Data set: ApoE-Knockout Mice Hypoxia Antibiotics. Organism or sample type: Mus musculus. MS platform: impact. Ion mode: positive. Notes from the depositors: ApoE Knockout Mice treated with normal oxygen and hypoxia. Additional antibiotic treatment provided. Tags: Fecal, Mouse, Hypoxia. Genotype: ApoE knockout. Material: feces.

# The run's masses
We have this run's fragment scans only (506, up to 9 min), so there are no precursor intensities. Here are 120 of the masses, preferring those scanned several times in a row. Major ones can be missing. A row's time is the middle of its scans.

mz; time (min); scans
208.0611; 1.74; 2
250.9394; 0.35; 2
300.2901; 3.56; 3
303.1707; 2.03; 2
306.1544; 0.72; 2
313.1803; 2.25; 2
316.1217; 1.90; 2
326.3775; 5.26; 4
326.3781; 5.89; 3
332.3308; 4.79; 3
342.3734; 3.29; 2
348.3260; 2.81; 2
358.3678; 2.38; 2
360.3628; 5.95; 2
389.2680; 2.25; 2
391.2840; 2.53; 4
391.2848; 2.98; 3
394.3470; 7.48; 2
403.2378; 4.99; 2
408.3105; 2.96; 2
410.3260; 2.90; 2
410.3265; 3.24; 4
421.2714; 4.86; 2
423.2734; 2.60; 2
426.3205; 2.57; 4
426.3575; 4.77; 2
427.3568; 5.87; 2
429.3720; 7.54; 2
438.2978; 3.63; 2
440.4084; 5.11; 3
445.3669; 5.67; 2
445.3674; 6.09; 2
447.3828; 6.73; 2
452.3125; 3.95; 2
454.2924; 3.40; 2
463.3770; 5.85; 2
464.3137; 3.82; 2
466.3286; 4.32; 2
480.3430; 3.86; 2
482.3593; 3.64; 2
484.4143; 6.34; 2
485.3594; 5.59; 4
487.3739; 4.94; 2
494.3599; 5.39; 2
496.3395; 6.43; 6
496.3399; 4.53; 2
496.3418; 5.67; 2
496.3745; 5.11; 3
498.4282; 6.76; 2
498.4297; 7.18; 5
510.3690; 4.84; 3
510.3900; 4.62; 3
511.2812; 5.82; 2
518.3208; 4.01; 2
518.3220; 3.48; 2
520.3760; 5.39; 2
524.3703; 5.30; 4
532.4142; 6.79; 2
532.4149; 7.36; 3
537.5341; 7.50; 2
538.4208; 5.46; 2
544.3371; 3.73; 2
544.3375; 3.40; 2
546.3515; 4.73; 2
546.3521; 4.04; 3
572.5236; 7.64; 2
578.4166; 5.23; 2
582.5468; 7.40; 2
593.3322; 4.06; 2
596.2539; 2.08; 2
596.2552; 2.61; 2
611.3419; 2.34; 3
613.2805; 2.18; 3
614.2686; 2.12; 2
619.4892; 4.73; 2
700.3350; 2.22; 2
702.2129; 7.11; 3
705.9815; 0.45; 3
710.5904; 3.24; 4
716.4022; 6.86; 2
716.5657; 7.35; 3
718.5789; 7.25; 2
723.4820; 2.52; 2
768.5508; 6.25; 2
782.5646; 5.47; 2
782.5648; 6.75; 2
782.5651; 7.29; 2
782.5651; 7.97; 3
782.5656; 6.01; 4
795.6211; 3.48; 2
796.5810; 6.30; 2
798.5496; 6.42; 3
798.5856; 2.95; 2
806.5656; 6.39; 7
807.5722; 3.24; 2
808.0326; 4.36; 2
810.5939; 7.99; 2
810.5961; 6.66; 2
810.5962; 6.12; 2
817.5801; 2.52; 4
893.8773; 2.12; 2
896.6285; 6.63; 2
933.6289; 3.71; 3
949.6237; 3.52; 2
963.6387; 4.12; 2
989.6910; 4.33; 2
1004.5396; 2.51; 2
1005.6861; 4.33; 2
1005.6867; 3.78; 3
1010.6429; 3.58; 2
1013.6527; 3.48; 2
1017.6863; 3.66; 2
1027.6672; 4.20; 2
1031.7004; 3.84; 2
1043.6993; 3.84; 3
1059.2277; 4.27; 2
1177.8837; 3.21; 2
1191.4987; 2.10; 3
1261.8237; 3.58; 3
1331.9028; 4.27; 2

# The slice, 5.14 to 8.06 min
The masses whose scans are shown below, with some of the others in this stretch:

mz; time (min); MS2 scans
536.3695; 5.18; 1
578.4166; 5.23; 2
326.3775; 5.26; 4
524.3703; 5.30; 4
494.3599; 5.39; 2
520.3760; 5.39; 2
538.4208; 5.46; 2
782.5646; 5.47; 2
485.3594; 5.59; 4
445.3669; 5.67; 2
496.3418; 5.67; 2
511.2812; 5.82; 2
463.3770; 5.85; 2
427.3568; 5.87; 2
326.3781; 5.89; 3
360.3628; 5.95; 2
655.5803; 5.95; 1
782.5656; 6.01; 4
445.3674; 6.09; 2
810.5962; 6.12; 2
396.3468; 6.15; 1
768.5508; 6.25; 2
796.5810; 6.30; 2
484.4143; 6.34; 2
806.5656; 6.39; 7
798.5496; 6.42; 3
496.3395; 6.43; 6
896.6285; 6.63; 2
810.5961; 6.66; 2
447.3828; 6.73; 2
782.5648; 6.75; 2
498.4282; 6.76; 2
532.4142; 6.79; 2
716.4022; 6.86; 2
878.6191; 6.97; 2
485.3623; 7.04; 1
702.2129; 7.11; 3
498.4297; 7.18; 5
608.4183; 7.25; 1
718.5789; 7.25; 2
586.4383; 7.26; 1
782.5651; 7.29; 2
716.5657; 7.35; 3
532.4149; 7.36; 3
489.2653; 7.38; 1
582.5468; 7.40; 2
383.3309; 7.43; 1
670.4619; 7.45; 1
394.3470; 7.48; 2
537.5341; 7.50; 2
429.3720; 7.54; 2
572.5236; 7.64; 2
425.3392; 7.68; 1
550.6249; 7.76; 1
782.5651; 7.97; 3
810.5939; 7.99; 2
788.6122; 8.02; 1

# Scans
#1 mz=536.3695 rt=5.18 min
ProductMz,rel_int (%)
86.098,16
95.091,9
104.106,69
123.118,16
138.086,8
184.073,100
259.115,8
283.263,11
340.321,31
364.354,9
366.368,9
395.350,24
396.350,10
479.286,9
Composition C27H55NO7P+; not identified further. Estimated probability 0.99. Class: Glycerophospholipids.
Peak formulas, by exact mass:
- 395.350 C25H47O3+
- 340.321 C21H42NO2+
- 283.263 C18H35O2+
- 184.073 C5H15NO4P+
- 123.118 C9H15+
- 104.106 C5H14NO+

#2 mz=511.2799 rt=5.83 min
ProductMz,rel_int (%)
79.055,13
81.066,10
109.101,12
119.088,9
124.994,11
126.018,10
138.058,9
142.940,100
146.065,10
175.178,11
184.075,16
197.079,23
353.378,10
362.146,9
Fragments with one fitting formula: 79.055 C6H7+. No formula scored well. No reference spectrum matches.

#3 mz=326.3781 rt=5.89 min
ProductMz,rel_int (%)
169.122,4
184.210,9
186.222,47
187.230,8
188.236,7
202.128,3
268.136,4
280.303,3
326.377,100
[M]+ of C22H48N; a weak lead is Didecyl-dimethylammonium, CCCCCCCCCC[N+](C)(C)CCCCCCCCCC or something close to it. Estimated probability 0.63. Class: Organonitrogen compounds. A better scan would help confirm this.
Peak formulas, by exact mass:
- 326.377 C22H48N+ precursor
- 186.222 C12H28N+

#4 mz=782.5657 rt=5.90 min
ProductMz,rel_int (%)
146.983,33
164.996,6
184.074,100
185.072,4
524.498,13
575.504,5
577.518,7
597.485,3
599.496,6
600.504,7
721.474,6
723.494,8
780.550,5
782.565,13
Ion formula probably C42H82NNaO8P+. Estimated probability 0.64.
Peak formulas, by exact mass:
- 782.565 C42H82NNaO8P+ precursor
- 723.494 C39H73NaO8P+ (C3H9N lost)

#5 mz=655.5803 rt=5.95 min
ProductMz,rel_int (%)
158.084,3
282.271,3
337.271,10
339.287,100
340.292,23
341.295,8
Composition C38H80NaO6+; not identified further. Estimated probability 0.91.

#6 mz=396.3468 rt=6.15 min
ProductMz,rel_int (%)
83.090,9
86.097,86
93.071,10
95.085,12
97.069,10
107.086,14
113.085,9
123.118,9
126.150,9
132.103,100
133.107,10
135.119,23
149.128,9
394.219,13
C24H45NO3, [M+H]+: FA 18:1 amide of leucine or an isomer (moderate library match). Belongs to N-acyl amide.
Peak formulas, by exact mass:
- 135.119 C10H15+
- 132.103 C6H14NO2+
- 123.118 C9H15+
- 107.086 C8H11+
- 95.085 C7H11+
- 93.071 C7H9+
- 86.097 C5H12N+

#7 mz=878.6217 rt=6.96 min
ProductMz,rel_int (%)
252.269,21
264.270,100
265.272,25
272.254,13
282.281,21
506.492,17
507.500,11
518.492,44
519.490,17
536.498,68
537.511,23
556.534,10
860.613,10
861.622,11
Tentatively the lipid Hex2Cer 34:1;O3 (C46H87NO14, [M+H]+). Estimated probability 0.85.
Peak formulas, by exact mass:
- 860.613 C46H86NO13+ (H2O lost)
- 556.534 C34H70NO4+
- 518.492 C34H64NO2+
- 506.492 C33H64NO2+
- 282.281 C18H36NO+
- 264.270 C18H34N+
- 252.269 C17H34N+

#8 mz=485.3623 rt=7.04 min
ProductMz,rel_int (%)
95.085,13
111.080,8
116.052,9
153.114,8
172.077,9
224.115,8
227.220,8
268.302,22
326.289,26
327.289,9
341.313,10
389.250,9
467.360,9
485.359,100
Ion formula probably C29H50NaO4+. Another ion of the same compound would help confirm this.

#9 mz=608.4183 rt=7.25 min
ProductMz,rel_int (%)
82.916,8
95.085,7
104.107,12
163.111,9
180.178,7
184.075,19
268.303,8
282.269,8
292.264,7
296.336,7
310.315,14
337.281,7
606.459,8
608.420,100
Ion formula probably C36H60NNaO3P+. Another ion of the same compound would help confirm this.

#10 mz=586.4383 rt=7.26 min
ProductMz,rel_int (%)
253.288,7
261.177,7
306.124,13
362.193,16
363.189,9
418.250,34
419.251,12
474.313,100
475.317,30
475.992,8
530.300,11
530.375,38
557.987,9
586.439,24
Ion C36H61NO3P+, likely [M+H]+ of C36H60NO3P; structure open. Estimated probability 0.76. Class: Benzene and substituted derivatives. A better scan would help confirm this.
Ranked candidates for C36H60NO3P [M+H]+:
- 0.09 CCCCN(CCCC)P(=O)(Oc1ccc(C(C)(C)C)cc1C(C)(C)C)Oc1ccc(C(C)(C)C)cc1C(C)(C)C (in silico)
- 0.03 CC(C)(C)c1cc(C(C)(C)C)c(OP(N)(=O)Oc2c(C(C)(C)C)cc(C(C)(C)C)cc2C(C)(C)C)c(C(C)(C)C)c1 (in silico)
- 0.88 not listed
Peak formulas, by exact mass:
- 586.439 C36H61NO3P+ precursor
- 530.375 C32H53NO3P+ (C4H8 lost)
- 474.313 C28H45NO3P+
- 418.250 C24H37NO3P+
- 306.124 C16H21NO3P+
- 253.288 C18H37+

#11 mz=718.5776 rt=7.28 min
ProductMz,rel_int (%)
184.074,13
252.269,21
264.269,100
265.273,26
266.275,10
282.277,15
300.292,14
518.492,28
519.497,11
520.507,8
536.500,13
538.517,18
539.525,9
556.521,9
Ion formula probably C40H80NO9+. A better scan would help confirm this. Estimated probability 0.67.
Peak formulas, by exact mass:
- 539.525 C38H67O+
- 538.517 C34H68NO3+
- 520.507 C34H66NO2+
- 300.292 C18H38NO2+
- 282.277 C18H36NO+
- 264.269 C18H34N+
- 252.269 C17H34N+

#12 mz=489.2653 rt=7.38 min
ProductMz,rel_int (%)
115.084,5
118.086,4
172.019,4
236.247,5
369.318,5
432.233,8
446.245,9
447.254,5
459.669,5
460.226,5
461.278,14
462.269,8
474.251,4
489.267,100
Ion formula probably C32H33N4O+. A better scan would help confirm this.

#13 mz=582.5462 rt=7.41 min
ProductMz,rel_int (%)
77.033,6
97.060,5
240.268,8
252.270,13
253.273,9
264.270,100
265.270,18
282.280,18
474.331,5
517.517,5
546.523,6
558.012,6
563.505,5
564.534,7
Tentatively the lipid Cer 36:1;O3 (C36H71NO4, [M+H]+). Estimated probability 0.60.
Peak formulas, by exact mass:
- 564.534 C36H70NO3+ (H2O lost)
- 546.523 C36H68NO2+ (2 H2O lost)
- 282.280 C18H36NO+
- 264.270 C18H34N+
- 252.270 C17H34N+
- 240.268 C16H34N+

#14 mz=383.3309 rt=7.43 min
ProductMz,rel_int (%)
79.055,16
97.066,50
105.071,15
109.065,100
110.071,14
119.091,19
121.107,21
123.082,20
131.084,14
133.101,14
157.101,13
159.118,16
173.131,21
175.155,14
Ion formula probably C27H43O+. Estimated probability 0.54. Class: Steroids and steroid derivatives.
Peak formulas, by exact mass:
- 159.118 C12H15+
- 157.101 C12H13+
- 133.101 C10H13+
- 131.084 C10H11+
- 109.065 C7H9O+
- 105.071 C8H9+
- 97.066 C6H9O+
- 79.055 C6H7+

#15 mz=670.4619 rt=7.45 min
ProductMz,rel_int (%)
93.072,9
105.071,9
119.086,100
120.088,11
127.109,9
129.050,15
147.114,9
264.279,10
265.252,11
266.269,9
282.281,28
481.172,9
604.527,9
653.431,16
Ion formula probably C40H64NO7+. A better scan would help confirm this. Estimated probability 0.71.
Peak formulas, by exact mass:
- 282.281 C18H36NO+
- 265.252 C18H33O+
- 119.086 C9H11+
- 105.071 C8H9+

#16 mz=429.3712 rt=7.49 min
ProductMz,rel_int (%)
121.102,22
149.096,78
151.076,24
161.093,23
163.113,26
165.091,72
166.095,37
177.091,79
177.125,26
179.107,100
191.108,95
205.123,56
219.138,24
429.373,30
Ion formula probably C29H49O2+. Estimated probability 0.54.
Peak formulas, by exact mass:
- 429.373 C29H49O2+ precursor
- 219.138 C14H19O2+
- 205.123 C13H17O2+
- 191.108 C12H15O2+
- 179.107 C11H15O2+
- 177.091 C11H13O2+
- 165.091 C10H13O2+
- 163.113 C11H15O+
- 151.076 C9H11O2+
- 149.096 C10H13O+
- 121.102 C9H13+

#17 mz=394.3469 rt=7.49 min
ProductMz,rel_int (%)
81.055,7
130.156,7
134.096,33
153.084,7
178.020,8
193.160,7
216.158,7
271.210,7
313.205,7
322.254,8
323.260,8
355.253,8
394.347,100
Tentatively DODPA, CC(C)(C)CC(C)(C)c1ccc(Nc2ccc(C(C)(C)CC(C)(C)C)cc2)cc1 (C28H43N, [M+H]+).

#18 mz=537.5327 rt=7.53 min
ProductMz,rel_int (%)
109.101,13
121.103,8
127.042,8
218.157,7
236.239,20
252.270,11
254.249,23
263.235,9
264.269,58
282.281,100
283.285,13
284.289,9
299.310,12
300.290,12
Ion formula probably C34H69N2O2+. A better scan would help confirm this. Estimated probability 0.78.
Ranked candidates for C34H68N2O2 [M+H]+:
- 0.28 N-[2-(hexadecanoylamino)ethyl]hexadecanamide, CCCCCCCCCCCCCCCC(=O)NCCNC(=O)CCCCCCCCCCCCCCC
- 0.04 2-hexyl-N-[2-(2-hexyldecanoylamino)ethyl]decanamide, CCCCCCCCC(CCCCCC)C(=O)NCCNC(=O)C(CCCCCC)CCCCCCCC
- 0.68 not listed
Peak formulas, by exact mass:
- 300.290 C18H38NO2+
- 282.281 C18H36NO+
- 264.269 C18H34N+
- 254.249 C16H32NO+
- 252.270 C17H34N+
- 236.239 C16H30N+
- 109.101 C8H13+

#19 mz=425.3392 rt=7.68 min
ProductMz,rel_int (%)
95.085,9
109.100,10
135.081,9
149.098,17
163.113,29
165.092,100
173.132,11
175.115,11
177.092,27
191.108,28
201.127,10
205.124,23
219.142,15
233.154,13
Tentatively alpha-Tocotrienol, CC(C)=CCCC(C)=CCCC(C)=CCCC1(C)CCc2c(C)c(O)c(C)c(C)c2O1 (C29H44O2, [M+H]+). Estimated probability 0.66.
Ranked candidates for C29H44O2 [M+H]+:
- 0.66 alpha-Tocotrienol, CC(C)=CCCC(C)=CCCC(C)=CCCC1(C)CCc2c(C)c(O)c(C)c(C)c2O1
- 0.34 not listed
Peak formulas, by exact mass:
- 233.154 C15H21O2+
- 205.124 C13H17O2+
- 201.127 C14H17O+
- 191.108 C12H15O2+
- 177.092 C11H13O2+
- 173.132 C13H17+
- 165.092 C10H13O2+
- 163.113 C11H15O+
- 135.081 C9H11O+
- 109.100 C8H13+
- 95.085 C7H11+

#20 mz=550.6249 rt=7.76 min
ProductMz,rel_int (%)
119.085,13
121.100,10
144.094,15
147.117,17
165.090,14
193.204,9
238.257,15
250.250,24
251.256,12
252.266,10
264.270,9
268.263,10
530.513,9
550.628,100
Ion formula probably C38H80N+. A better scan would help confirm this.

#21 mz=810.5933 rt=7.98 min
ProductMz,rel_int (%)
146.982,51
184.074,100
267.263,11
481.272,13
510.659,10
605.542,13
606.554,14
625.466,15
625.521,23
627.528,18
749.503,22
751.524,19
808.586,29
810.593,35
Tentatively the lipid PC 38:4 (C46H84NO8P, [M+H]+). Estimated probability 0.58.
Peak formulas, by exact mass:
- 751.524 C43H76O8P+ (C3H9N lost)
- 481.272 C26H42O6P+
- 184.074 C5H15NO4P+

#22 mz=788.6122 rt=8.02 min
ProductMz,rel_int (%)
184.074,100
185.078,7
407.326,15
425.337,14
[M+H]+ of PC 36:1, C44H86NO8P (rule-based lipid annotation). Sum composition; the individual chains are not resolved.
Peak formulas, by exact mass:
- 407.326 C22H48O4P+
- 184.074 C5H15NO4P+

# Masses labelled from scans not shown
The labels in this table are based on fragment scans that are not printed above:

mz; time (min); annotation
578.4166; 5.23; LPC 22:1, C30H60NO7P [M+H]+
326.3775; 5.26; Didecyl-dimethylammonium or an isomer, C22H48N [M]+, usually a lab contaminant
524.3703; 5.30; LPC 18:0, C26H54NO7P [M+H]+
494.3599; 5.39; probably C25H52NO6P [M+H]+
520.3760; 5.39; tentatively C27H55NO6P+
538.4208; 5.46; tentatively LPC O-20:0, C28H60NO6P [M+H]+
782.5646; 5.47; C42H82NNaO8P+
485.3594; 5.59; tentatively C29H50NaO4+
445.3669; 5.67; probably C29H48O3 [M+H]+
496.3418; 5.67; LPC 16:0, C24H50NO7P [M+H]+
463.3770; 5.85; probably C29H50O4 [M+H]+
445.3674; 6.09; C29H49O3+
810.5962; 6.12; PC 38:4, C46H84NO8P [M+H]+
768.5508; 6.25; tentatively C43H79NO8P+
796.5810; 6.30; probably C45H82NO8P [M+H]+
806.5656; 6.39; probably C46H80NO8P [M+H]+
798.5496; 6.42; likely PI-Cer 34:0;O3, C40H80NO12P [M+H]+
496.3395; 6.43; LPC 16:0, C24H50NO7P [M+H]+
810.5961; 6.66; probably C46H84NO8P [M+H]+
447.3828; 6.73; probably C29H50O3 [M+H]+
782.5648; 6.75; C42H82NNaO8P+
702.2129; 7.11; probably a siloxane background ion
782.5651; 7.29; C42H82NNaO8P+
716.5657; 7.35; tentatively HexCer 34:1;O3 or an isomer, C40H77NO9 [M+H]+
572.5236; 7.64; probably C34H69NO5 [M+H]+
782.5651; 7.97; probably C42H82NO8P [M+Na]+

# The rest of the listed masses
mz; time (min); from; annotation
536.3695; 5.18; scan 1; C27H55NO7P+
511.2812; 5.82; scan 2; not assigned
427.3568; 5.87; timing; probably [M+H-2H2O]+ of the molecule that gives 463.3770 (C29H50O4)
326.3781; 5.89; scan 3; tentatively Didecyl-dimethylammonium or an isomer, C22H48N [M]+, usually a lab contaminant
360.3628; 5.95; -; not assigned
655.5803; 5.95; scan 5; C38H80NaO6+
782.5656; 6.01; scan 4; tentatively C42H82NNaO8P+
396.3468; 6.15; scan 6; tentatively FA 18:1 amide of leucine or an isomer, C24H45NO3 [M+H]+
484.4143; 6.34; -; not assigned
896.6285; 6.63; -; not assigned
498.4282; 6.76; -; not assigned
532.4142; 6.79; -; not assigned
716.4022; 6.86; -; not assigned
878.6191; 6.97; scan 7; tentatively Hex2Cer 34:1;O3, C46H87NO14 [M+H]+
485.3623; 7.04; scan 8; tentatively C29H50NaO4+
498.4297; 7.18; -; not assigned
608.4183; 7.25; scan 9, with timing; probably [M+Na]+ of the molecule that gives 586.4383 (C36H60NO3P)
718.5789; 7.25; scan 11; tentatively C40H80NO9+
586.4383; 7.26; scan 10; probably C36H60NO3P [M+H]+
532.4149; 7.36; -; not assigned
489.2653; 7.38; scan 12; tentatively C32H33N4O+
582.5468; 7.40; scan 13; tentatively Cer 36:1;O3, C36H71NO4 [M+H]+
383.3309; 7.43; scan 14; tentatively C27H43O+
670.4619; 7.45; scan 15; tentatively C40H64NO7+
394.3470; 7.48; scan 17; tentatively DODPA, C28H43N [M+H]+, usually a lab contaminant
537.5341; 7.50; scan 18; tentatively C34H69N2O2+
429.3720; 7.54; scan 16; tentatively C29H49O2+
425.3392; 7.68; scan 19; tentatively alpha-Tocotrienol, C29H44O2 [M+H]+
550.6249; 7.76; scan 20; tentatively C38H80N+
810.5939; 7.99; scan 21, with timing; tentatively PC 38:4, C46H84NO8P [M+H]+, though it may just be [M+Na]+ of the molecule that gives 788.6122 (PC 36:1)
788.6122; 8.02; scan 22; PC 36:1, C44H86NO8P [M+H]+

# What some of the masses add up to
- At 5.85 min, 2 masses probably come from one molecule, C29H50O4: 463.3770 [M+H]+ and 427.3568 [M+H-2H2O]+.
- At 7.26 min, 2 masses probably come from one molecule, C36H60NO3P: 586.4383 [M+H]+ and 608.4183 [M+Na]+.